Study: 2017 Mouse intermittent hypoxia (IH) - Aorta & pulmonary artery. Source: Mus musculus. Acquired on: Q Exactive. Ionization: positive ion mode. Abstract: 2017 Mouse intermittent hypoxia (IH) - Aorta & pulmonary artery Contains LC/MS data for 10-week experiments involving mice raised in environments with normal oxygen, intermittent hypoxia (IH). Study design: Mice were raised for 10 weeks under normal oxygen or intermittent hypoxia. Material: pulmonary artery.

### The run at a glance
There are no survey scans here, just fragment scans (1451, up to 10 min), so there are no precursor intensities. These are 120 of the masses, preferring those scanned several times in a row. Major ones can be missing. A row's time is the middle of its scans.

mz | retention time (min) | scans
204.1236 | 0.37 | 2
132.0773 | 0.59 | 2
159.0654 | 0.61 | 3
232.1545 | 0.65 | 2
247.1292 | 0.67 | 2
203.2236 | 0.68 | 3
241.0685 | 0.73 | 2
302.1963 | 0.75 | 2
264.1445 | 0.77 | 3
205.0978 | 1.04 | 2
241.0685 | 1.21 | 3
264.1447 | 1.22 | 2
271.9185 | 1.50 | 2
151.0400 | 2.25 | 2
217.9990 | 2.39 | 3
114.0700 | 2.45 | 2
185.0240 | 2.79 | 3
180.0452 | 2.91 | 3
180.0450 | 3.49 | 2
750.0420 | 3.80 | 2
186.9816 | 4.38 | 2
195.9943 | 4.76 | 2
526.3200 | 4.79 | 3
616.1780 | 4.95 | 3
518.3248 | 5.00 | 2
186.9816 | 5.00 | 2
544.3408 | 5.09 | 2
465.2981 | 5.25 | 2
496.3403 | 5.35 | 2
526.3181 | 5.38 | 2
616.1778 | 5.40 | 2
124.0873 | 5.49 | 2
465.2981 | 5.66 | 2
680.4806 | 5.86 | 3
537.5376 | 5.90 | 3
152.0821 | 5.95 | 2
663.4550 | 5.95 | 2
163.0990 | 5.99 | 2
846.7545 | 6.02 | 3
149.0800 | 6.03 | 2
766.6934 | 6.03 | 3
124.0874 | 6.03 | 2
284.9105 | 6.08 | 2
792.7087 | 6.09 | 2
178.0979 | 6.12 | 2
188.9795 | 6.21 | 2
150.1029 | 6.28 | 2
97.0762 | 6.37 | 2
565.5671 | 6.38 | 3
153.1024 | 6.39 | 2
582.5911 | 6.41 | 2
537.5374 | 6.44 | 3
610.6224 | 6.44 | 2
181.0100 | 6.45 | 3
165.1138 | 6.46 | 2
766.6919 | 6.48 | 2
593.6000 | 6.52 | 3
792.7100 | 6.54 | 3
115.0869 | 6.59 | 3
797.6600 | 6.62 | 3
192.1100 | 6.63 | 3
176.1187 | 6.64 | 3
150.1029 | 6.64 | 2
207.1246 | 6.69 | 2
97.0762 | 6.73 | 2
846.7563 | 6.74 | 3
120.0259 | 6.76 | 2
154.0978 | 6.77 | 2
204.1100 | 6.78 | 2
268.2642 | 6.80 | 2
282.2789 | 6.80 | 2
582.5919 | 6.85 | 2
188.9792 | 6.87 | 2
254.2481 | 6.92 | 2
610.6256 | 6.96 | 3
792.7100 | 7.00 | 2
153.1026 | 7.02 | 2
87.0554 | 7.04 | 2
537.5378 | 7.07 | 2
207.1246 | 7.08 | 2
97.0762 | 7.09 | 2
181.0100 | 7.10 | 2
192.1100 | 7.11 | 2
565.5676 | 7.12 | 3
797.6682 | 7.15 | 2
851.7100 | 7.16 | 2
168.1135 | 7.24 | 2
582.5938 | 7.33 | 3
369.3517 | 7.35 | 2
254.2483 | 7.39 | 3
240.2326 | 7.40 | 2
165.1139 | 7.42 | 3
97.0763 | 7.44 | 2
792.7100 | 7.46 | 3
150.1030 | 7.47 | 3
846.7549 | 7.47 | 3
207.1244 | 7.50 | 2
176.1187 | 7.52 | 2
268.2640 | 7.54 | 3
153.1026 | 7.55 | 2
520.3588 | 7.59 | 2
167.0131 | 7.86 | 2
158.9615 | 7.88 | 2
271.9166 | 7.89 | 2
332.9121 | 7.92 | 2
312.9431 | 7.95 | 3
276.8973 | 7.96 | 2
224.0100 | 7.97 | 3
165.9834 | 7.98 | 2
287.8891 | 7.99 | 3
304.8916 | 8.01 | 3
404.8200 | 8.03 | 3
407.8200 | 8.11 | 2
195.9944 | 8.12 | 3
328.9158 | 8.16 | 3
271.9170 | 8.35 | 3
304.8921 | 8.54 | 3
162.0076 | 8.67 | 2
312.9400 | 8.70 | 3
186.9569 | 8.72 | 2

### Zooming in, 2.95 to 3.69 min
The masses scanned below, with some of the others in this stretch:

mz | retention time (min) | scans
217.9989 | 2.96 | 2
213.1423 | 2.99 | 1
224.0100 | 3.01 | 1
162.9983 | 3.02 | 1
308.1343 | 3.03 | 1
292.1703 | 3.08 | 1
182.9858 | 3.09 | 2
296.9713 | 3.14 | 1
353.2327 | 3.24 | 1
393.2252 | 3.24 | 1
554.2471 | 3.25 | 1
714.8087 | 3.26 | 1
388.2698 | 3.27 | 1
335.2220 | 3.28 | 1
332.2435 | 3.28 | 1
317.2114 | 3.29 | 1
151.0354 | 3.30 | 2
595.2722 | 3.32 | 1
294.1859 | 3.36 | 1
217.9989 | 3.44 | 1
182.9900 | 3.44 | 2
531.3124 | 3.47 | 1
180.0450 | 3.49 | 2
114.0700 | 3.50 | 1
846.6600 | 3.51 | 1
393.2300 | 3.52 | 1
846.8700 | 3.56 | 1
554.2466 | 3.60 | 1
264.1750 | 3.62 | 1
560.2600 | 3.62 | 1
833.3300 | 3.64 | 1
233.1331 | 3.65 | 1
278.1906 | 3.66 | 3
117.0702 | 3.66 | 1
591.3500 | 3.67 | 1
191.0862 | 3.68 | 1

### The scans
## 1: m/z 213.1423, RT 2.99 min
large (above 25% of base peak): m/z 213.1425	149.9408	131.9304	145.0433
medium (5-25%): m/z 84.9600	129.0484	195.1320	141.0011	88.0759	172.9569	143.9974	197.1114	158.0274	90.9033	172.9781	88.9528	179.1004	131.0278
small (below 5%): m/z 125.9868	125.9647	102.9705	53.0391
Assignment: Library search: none. No confident formula. Neutral losses: H2O to 195.1320. Low-mass fragments fit 53.0391 C4H5+.

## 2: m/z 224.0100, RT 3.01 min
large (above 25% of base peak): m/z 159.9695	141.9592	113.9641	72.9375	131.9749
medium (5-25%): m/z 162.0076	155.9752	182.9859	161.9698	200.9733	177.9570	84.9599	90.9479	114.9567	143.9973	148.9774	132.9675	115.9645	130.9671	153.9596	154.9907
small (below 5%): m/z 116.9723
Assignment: Likely inorganic or metal-containing ion.

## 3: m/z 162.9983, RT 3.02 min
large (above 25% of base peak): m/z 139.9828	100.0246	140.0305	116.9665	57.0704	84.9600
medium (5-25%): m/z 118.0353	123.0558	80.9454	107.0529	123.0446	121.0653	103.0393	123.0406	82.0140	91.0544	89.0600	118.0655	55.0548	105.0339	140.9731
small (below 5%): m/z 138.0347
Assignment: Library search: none. No confident formula.

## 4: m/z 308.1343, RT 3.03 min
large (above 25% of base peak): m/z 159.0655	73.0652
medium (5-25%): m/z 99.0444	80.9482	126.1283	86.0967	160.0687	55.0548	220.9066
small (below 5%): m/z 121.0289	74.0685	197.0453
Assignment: C12H22NO8+; most likely C12H18O8 as [M+NH4]+. No structure assigned.
Structure candidates for C12H18O8 [M+NH4]+, most likely first: 2,3-diacetyloxypropyl 2-acetyloxypropanoate, CC(=O)OCC(COC(=O)C(C)OC(C)=O)OC(C)=O (0.11); 2-(3-acetyloxypropanoyloxy)ethyl 3-acetyloxypropanoate, CC(=O)OCCC(=O)OCCOC(=O)CCOC(C)=O (0.08); CC(=O)OCC(COC(C)=O)OC(=O)C(C)OC(C)=O (in silico) (0.03); 5-(1,3-diacetyloxypropan-2-yloxy)-5-oxopentanoic acid, CC(=O)OCC(COC(C)=O)OC(=O)CCCC(=O)O (0.03); something else (0.75)
Peak assignments: 55.0548: C4H7+; 73.0652: C4H9O+; 99.0444: C5H7O2+; 159.0655: C7H11O4+

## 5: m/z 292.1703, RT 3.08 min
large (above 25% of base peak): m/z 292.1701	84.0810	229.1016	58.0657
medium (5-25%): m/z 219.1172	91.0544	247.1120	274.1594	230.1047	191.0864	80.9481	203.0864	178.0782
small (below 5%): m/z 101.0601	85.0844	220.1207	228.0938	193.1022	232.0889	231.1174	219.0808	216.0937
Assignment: C20H22NO+; most likely C20H21NO as [M+H]+. No structure assigned.
Structure candidates for C20H21NO [M+H]+, most likely first: CN(C)CCC=C1c2ccccc2C2OC2c2ccccc21 (0.24); CN(C)CCC=C1c2ccccc2CC(=O)c2ccccc21 (in silico) (0.14); something else (0.62)
Peak assignments: 58.0657: C3H8N+; 84.0810: C5H10N+; 91.0544: C7H7+; 178.0782: C14H10+•; 191.0864: C15H11+; 203.0864: C16H11+ (loss of C4H11NO); 219.1172: C17H15+ (loss of C3H7NO); 229.1016: C18H13+; 247.1120: C18H15O+ (loss of C2H7N); 274.1594: C20H20N+ (loss of H2O); 292.1701: C20H22NO+ (precursor)

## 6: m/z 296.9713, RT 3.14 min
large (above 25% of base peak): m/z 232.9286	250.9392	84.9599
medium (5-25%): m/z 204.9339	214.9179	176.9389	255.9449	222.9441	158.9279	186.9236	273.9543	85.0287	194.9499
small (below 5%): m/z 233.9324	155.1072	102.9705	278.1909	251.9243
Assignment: Likely inorganic or metal-containing ion.

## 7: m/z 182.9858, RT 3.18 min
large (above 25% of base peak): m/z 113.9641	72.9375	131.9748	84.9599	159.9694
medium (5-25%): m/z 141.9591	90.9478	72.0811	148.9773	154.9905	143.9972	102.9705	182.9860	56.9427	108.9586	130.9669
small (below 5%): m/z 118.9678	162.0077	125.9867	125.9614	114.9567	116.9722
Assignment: Likely inorganic or metal-containing ion.

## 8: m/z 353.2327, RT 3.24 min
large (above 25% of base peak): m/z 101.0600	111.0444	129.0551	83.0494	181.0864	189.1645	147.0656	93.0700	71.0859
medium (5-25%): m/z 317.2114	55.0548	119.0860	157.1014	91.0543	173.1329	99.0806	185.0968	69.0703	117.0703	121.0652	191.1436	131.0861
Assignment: The ion is C20H33O5+.
Peak assignments: 55.0548: C4H7+; 69.0703: C5H9+; 71.0859: C5H11+; 83.0494: C5H7O+; 91.0543: C7H7+; 93.0700: C7H9+; 99.0806: C6H11O+; 101.0600: C5H9O2+; 111.0444: C6H7O2+; 117.0703: C9H9+; 119.0860: C9H11+; 121.0652: C8H9O+; 129.0551: C6H9O3+; 131.0861: C10H11+; 147.0656: C6H11O4+; 157.1014: C12H13+; 173.1329: C13H17+; 181.0864: C10H13O3+; 185.0968: C13H13O+; 189.1645: C14H21+; 191.1436: C13H19O+; 317.2114: C20H29O3+ (loss of 2 H2O)

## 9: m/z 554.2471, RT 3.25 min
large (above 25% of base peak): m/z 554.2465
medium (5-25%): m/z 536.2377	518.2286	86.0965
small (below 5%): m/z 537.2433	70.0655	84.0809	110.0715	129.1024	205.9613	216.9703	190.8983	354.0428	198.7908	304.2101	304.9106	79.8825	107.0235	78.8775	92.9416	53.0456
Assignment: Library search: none. Formula candidates: C27H35F3N3O6+ 0.11. Neutral losses: H2O to 536.2377. Low-mass fragments fit 129.1024 C6H13N2O+, 110.0715 C5H8N3+, 107.0235 C5H3N2O+, 86.0965 C5H12N+, 84.0809 C5H10N+, 70.0655 C4H8N+.

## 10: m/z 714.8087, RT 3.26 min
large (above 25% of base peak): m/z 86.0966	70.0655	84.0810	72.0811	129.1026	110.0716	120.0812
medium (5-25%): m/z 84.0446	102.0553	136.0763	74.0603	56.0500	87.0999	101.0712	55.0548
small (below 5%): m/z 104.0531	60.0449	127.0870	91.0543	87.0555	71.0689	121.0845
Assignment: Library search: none. No confident formula. Low-mass fragments fit 136.0763 C8H10NO+, 129.1026 C6H13N2O+, 120.0812 C8H10N+, 110.0716 C5H8N3+, 102.0553 C4H8NO2+, 101.0712 C4H9N2O+, 86.0966 C5H12N+, 84.0810 C5H10N+, 84.0446 C4H6NO+, 74.0603 C3H8NO+, 72.0811 C4H10N+, 70.0655 C4H8N+, 56.0500 C3H6N+, 55.0548 C4H7+.

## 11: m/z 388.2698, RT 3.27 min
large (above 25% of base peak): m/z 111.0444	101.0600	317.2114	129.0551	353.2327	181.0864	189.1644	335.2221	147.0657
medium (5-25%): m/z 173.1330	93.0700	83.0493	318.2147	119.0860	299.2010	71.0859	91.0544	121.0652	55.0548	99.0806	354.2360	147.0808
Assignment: [M+NH4]+ of C20H34O6; best candidate, uncertain: 6-keto-PGF1a, CCCCCC(O)C=CC1C(O)CC(O)C1CC(=O)CCCCC(=O)O.
Structure candidates for C20H34O6 [M+NH4]+, most likely first: 6-keto-PGF1a, CCCCCC(O)C=CC1C(O)CC(O)C1CC(=O)CCCCC(=O)O (0.60); CCCCCC(O)C=CC1C(O)CC2OC(C(O)CCCC(=O)O)CC21 (0.05); CCCCCC=CCC(O)C=CC(O)C1CC(O)C(CCCC(=O)O)O1 (0.04); something else (0.31)
Peak assignments: 55.0548: C4H7+; 71.0859: C5H11+; 83.0493: C5H7O+; 91.0544: C7H7+; 93.0700: C7H9+; 99.0806: C6H11O+; 101.0600: C5H9O2+; 111.0444: C6H7O2+; 119.0860: C9H11+; 121.0652: C8H9O+; 129.0551: C6H9O3+; 147.0657: C6H11O4+; 147.0808: C10H11O+; 173.1330: C13H17+; 181.0864: C10H13O3+; 189.1644: C14H21+; 299.2010: C20H27O2+; 317.2114: C20H29O3+; 335.2221: C20H31O4+ (loss of 2 H2O + NH3); 353.2327: C20H33O5+ (loss of H2O + NH3)

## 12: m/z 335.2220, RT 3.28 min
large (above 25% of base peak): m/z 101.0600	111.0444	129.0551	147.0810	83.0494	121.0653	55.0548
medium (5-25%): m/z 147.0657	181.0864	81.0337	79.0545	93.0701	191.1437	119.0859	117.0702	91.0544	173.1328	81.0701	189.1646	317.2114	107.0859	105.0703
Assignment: Comes out with scan 11, and together they fit one molecule, C20H34O6, as [M+NH4]+ there and [M+H-2H2O]+ here. So this ion is probably C20H31O4+.
Peak assignments: 55.0548: C4H7+; 79.0545: C6H7+; 81.0701: C6H9+; 83.0494: C5H7O+; 91.0544: C7H7+; 93.0701: C7H9+; 101.0600: C5H9O2+; 105.0703: C8H9+; 107.0859: C8H11+; 111.0444: C6H7O2+; 117.0702: C9H9+; 119.0859: C9H11+; 121.0653: C8H9O+; 129.0551: C6H9O3+; 147.0657: C6H11O4+; 147.0810: C10H11O+; 181.0864: C10H13O3+; 317.2114: C20H29O3+ (loss of H2O)

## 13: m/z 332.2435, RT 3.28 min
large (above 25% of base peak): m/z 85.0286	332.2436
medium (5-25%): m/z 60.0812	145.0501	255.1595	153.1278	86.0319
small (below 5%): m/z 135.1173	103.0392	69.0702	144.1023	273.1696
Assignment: Lipid: CAR 10:0;O (C17H33NO5, [M+H]+).
Peak assignments: 60.0812: C3H10N+; 85.0286: C4H5O2+; 135.1173: C10H15+; 145.0501: C6H9O4+; 153.1278: C10H17O+; 255.1595: C14H23O4+; 332.2436: C17H34NO5+ (precursor)

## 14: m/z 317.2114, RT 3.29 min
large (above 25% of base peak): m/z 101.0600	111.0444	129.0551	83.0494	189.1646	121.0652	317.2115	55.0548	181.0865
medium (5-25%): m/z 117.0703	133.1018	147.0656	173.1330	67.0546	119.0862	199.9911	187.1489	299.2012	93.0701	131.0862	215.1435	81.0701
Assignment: The ion is C20H29O3+.
Peak assignments: 55.0548: C4H7+; 67.0546: C5H7+; 81.0701: C6H9+; 83.0494: C5H7O+; 93.0701: C7H9+; 101.0600: C5H9O2+; 111.0444: C6H7O2+; 117.0703: C9H9+; 119.0862: C9H11+; 121.0652: C8H9O+; 129.0551: C6H9O3+; 131.0862: C10H11+; 133.1018: C10H13+; 173.1330: C13H17+; 181.0865: C10H13O3+; 187.1489: C14H19+; 189.1646: C14H21+; 215.1435: C15H19O+; 299.2012: C20H27O2+ (loss of H2O); 317.2115: C20H29O3+ (precursor)

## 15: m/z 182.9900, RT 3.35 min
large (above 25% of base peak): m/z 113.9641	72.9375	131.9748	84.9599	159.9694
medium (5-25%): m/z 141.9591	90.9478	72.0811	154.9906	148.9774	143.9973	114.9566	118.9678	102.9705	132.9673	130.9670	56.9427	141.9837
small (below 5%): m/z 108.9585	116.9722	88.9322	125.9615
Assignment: Likely inorganic or metal-containing ion.

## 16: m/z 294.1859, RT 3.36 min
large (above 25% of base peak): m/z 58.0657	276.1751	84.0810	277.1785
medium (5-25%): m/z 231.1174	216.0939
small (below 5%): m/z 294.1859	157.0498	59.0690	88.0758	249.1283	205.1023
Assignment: [M+H]+ of C20H23NO; best candidate, uncertain: E-10-Hydroxyamitriptyline, CN(C)CCC=C1c2ccccc2CC(O)c2ccccc21.
Structure candidates for C20H23NO [M+H]+, most likely first: E-10-Hydroxyamitriptyline, CN(C)CCC=C1c2ccccc2CC(O)c2ccccc21 (0.70); CN(C)CCCC1(O)c2ccccc2C=Cc2ccccc21 (0.07); something else (0.23)
Peak assignments: 58.0657: C3H8N+; 84.0810: C5H10N+; 231.1174: C18H15+; 276.1751: C20H22N+ (loss of H2O); 294.1859: C20H24NO+ (precursor)

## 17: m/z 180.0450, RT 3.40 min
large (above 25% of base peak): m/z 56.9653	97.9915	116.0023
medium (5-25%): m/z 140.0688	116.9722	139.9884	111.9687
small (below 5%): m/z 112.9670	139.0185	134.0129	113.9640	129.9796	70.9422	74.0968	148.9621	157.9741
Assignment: Reads as calcium adduct ion (CaC6H10N3O+).

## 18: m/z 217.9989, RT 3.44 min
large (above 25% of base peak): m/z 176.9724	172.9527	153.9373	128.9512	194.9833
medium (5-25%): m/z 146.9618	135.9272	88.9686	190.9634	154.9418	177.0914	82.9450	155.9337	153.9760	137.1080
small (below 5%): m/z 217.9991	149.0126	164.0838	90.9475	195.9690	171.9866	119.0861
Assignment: Likely inorganic or metal-containing ion.

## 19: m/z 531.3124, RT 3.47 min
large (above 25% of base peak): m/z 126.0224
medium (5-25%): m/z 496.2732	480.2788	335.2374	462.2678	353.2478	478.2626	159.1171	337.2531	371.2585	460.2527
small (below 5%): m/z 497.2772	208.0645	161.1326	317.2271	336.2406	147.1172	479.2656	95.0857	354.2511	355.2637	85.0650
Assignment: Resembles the [M+NH4]+ spectrum of taurohyocholic acid (CC(CCC(=O)NCCS(=O)(=O)O)C1CCC2C3C(O)C(O)C4CC(O)CCC4(C)C3CCC12C, m/z 533.3255); the precursor differs by -H2. So [M+NH4]+ of C26H43NO7S. Treat the relationship as a lead only.
Peak assignments: 85.0650: C5H9O+; 95.0857: C7H11+; 126.0224: C2H8NO3S+; 147.1172: C11H15+; 159.1171: C12H15+; 161.1326: C12H17+; 208.0645: C7H14NO4S+; 355.2637: C24H35O2+

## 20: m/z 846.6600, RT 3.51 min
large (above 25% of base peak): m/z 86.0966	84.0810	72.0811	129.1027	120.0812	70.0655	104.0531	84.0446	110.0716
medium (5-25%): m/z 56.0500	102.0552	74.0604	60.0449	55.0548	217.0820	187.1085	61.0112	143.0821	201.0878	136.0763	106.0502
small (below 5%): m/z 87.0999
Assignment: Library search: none. No confident formula. Low-mass fragments fit 143.0821 C6H11N2O2+, 136.0763 C8H10NO+, 129.1027 C6H13N2O+, 120.0812 C8H10N+, 110.0716 C5H8N3+, 106.0502 C3H8NO3+, 102.0552 C4H8NO2+, 86.0966 C5H12N+, 84.0810 C5H10N+, 84.0446 C4H6NO+, 74.0604 C3H8NO+, 72.0811 C4H10N+, 70.0655 C4H8N+, 60.0449 C2H6NO+, 56.0500 C3H6N+, 55.0548 C4H7+.

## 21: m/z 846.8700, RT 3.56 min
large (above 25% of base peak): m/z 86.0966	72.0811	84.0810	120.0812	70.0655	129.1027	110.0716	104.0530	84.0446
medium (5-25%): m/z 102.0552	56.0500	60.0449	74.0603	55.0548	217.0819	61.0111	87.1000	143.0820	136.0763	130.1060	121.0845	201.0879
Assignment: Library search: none. No confident formula. Low-mass fragments fit 143.0820 C6H11N2O2+, 136.0763 C8H10NO+, 129.1027 C6H13N2O+, 120.0812 C8H10N+, 110.0716 C5H8N3+, 102.0552 C4H8NO2+, 86.0966 C5H12N+, 84.0810 C5H10N+, 84.0446 C4H6NO+, 74.0603 C3H8NO+, 72.0811 C4H10N+, 70.0655 C4H8N+, 60.0449 C2H6NO+, 56.0500 C3H6N+, 55.0548 C4H7+.

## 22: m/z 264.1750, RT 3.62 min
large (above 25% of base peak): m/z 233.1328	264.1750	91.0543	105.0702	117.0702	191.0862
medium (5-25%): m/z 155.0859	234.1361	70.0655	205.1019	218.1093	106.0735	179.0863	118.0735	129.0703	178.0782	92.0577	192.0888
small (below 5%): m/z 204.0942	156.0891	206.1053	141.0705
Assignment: [M+H]+ of C19H21N, probably Nortriptyline, CNCCC=C1c2ccccc2CCc2ccccc21.
Structure candidates for C19H21N [M+H]+, most likely first: Nortriptyline, CNCCC=C1c2ccccc2CCc2ccccc21 (0.74); something else (0.26)
Peak assignments: 70.0655: C4H8N+; 91.0543: C7H7+ benzyl/tropylium; 105.0702: C8H9+; 117.0702: C9H9+; 129.0703: C10H9+; 155.0859: C12H11+; 179.0863: C14H11+ (loss of C5H11N); 191.0862: C15H11+ (loss of C4H11N); 205.1019: C16H13+ (*C=C1c2ccccc2CCc2ccccc21); 218.1093: C17H14+•; 233.1328: C18H17+ (loss of CH5N); 264.1750: C19H22N+ (precursor)

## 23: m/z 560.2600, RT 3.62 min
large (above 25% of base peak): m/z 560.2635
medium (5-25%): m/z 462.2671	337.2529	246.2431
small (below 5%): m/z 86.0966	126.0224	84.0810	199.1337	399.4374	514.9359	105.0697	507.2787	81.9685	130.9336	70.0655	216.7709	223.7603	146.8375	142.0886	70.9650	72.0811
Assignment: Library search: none. No confident formula. Low-mass fragments fit 105.0697 C8H9+, 86.0966 C5H12N+, 84.0810 C5H10N+, 72.0811 C4H10N+, 70.0655 C4H8N+.

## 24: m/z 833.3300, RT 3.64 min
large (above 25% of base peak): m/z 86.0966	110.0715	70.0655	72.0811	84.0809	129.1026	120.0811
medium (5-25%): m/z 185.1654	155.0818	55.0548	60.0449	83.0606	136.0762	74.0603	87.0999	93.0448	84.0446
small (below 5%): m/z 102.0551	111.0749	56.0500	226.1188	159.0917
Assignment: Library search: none. No confident formula. Low-mass fragments fit 155.0818 C7H11N2O2+, 136.0762 C8H10NO+, 129.1026 C6H13N2O+, 120.0811 C8H10N+, 110.0715 C5H8N3+, 93.0448 C5H5N2+, 86.0966 C5H12N+, 84.0809 C5H10N+, 84.0446 C4H6NO+, 83.0606 C4H7N2+, 74.0603 C3H8NO+, 72.0811 C4H10N+, 70.0655 C4H8N+, 60.0449 C2H6NO+, 55.0548 C4H7+.

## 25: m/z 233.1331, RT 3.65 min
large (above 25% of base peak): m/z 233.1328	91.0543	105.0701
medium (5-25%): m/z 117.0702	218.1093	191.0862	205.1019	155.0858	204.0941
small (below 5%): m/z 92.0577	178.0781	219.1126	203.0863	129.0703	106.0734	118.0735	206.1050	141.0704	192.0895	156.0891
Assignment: The ion is C18H17+.
Peak assignments: 91.0543: C7H7+; 105.0701: C8H9+; 117.0702: C9H9+; 129.0703: C10H9+; 155.0858: C12H11+ (loss of C6H6); 191.0862: C15H11+ (loss of C3H6); 203.0863: C16H11+ (loss of C2H6); 205.1019: C16H13+ (loss of C2H4); 218.1093: C17H14+•; 233.1328: C18H17+ (precursor)

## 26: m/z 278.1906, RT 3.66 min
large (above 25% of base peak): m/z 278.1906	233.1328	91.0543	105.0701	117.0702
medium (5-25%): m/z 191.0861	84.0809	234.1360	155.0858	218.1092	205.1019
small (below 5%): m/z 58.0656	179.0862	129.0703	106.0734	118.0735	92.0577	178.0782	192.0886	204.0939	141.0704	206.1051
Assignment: C20H23N, seen as [M+H]+. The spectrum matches Amitriptyline, CN(C)CCC=C1c2ccccc2CCc2ccccc21 (MSI level 2). No standard was run, so an isomer is possible.
Peak assignments: 58.0656: C3H8N+ dimethyliminium; 84.0809: C5H10N+; 91.0543: C7H7+ benzyl/tropylium; 105.0701: C8H9+; 117.0702: C9H9+; 129.0703: C10H9+; 141.0704: C11H9+; 155.0858: C12H11+; 179.0862: C14H11+ (loss of C6H13N); 191.0861: C15H11+ (loss of C5H13N); 205.1019: C16H13+ (*C=C1c2ccccc2CCc2ccccc21); 218.1092: C17H14+•; 233.1328: C18H17+ (loss of C2H7N); 278.1906: C20H24N+ (precursor)

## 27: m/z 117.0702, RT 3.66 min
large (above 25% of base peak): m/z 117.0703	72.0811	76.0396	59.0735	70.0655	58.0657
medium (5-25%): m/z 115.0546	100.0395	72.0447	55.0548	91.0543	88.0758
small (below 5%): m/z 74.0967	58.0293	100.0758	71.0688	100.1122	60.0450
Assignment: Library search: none. No confident formula. Low-mass fragments fit 115.0546 C9H7+, 91.0543 C7H7+.

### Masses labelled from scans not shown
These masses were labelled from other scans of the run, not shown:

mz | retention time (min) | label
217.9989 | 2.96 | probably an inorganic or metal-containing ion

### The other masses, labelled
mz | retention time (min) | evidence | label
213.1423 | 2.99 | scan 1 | unassigned
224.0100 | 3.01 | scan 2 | probably an inorganic or metal-containing ion
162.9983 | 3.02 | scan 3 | unassigned
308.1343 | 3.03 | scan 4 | probably C12H18O8 [M+NH4]+
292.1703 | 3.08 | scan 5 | probably C20H21NO [M+H]+
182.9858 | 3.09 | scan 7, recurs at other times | probably an inorganic or metal-containing ion (perhaps background, or a peak's tail)
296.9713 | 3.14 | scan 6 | probably an inorganic or metal-containing ion
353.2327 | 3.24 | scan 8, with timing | probably [M+H-H2O]+ of the molecule that gives 388.2698 (tentatively 6-keto-PGF1a)
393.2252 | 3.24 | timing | probably [M+Na]+ of the molecule that gives 388.2698 (tentatively 6-keto-PGF1a)
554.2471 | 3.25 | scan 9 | unassigned
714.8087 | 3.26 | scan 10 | unassigned
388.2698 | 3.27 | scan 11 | tentatively 6-keto-PGF1a, C20H34O6 [M+NH4]+
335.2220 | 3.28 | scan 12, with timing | probably [M+H-2H2O]+ of the molecule that gives 388.2698 (tentatively 6-keto-PGF1a)
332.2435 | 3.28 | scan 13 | CAR 10:0;O, C17H33NO5 [M+H]+
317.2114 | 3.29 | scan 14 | C20H29O3+
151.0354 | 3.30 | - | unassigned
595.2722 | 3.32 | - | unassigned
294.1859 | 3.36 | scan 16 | tentatively E-10-Hydroxyamitriptyline, C20H23NO [M+H]+
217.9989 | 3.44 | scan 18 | probably an inorganic or metal-containing ion
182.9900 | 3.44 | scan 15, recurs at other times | probably an inorganic or metal-containing ion (perhaps background, or a peak's tail)
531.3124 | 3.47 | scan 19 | probably C26H43NO7S [M+NH4]+
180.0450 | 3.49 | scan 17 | probably a calcium adduct ion
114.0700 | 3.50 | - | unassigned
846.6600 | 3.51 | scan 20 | unassigned
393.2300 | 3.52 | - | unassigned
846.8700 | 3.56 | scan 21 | unassigned
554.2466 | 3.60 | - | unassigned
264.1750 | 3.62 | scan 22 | likely Nortriptyline, C19H21N [M+H]+
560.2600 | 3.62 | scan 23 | unassigned
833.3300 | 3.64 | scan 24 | unassigned
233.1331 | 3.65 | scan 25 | C18H17+
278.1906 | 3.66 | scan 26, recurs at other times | putatively Amitriptyline, C20H23N [M+H]+ (perhaps background, or a peak's tail)
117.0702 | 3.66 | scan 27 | unassigned
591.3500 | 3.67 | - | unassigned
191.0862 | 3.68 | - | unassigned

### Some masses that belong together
- At 3.27 min, 4 masses probably come from one molecule, tentatively 6-keto-PGF1a (C20H34O6): 388.2698 [M+NH4]+, 393.2252 [M+Na]+, 353.2327 [M+H-H2O]+ and 335.2220 [M+H-2H2O]+.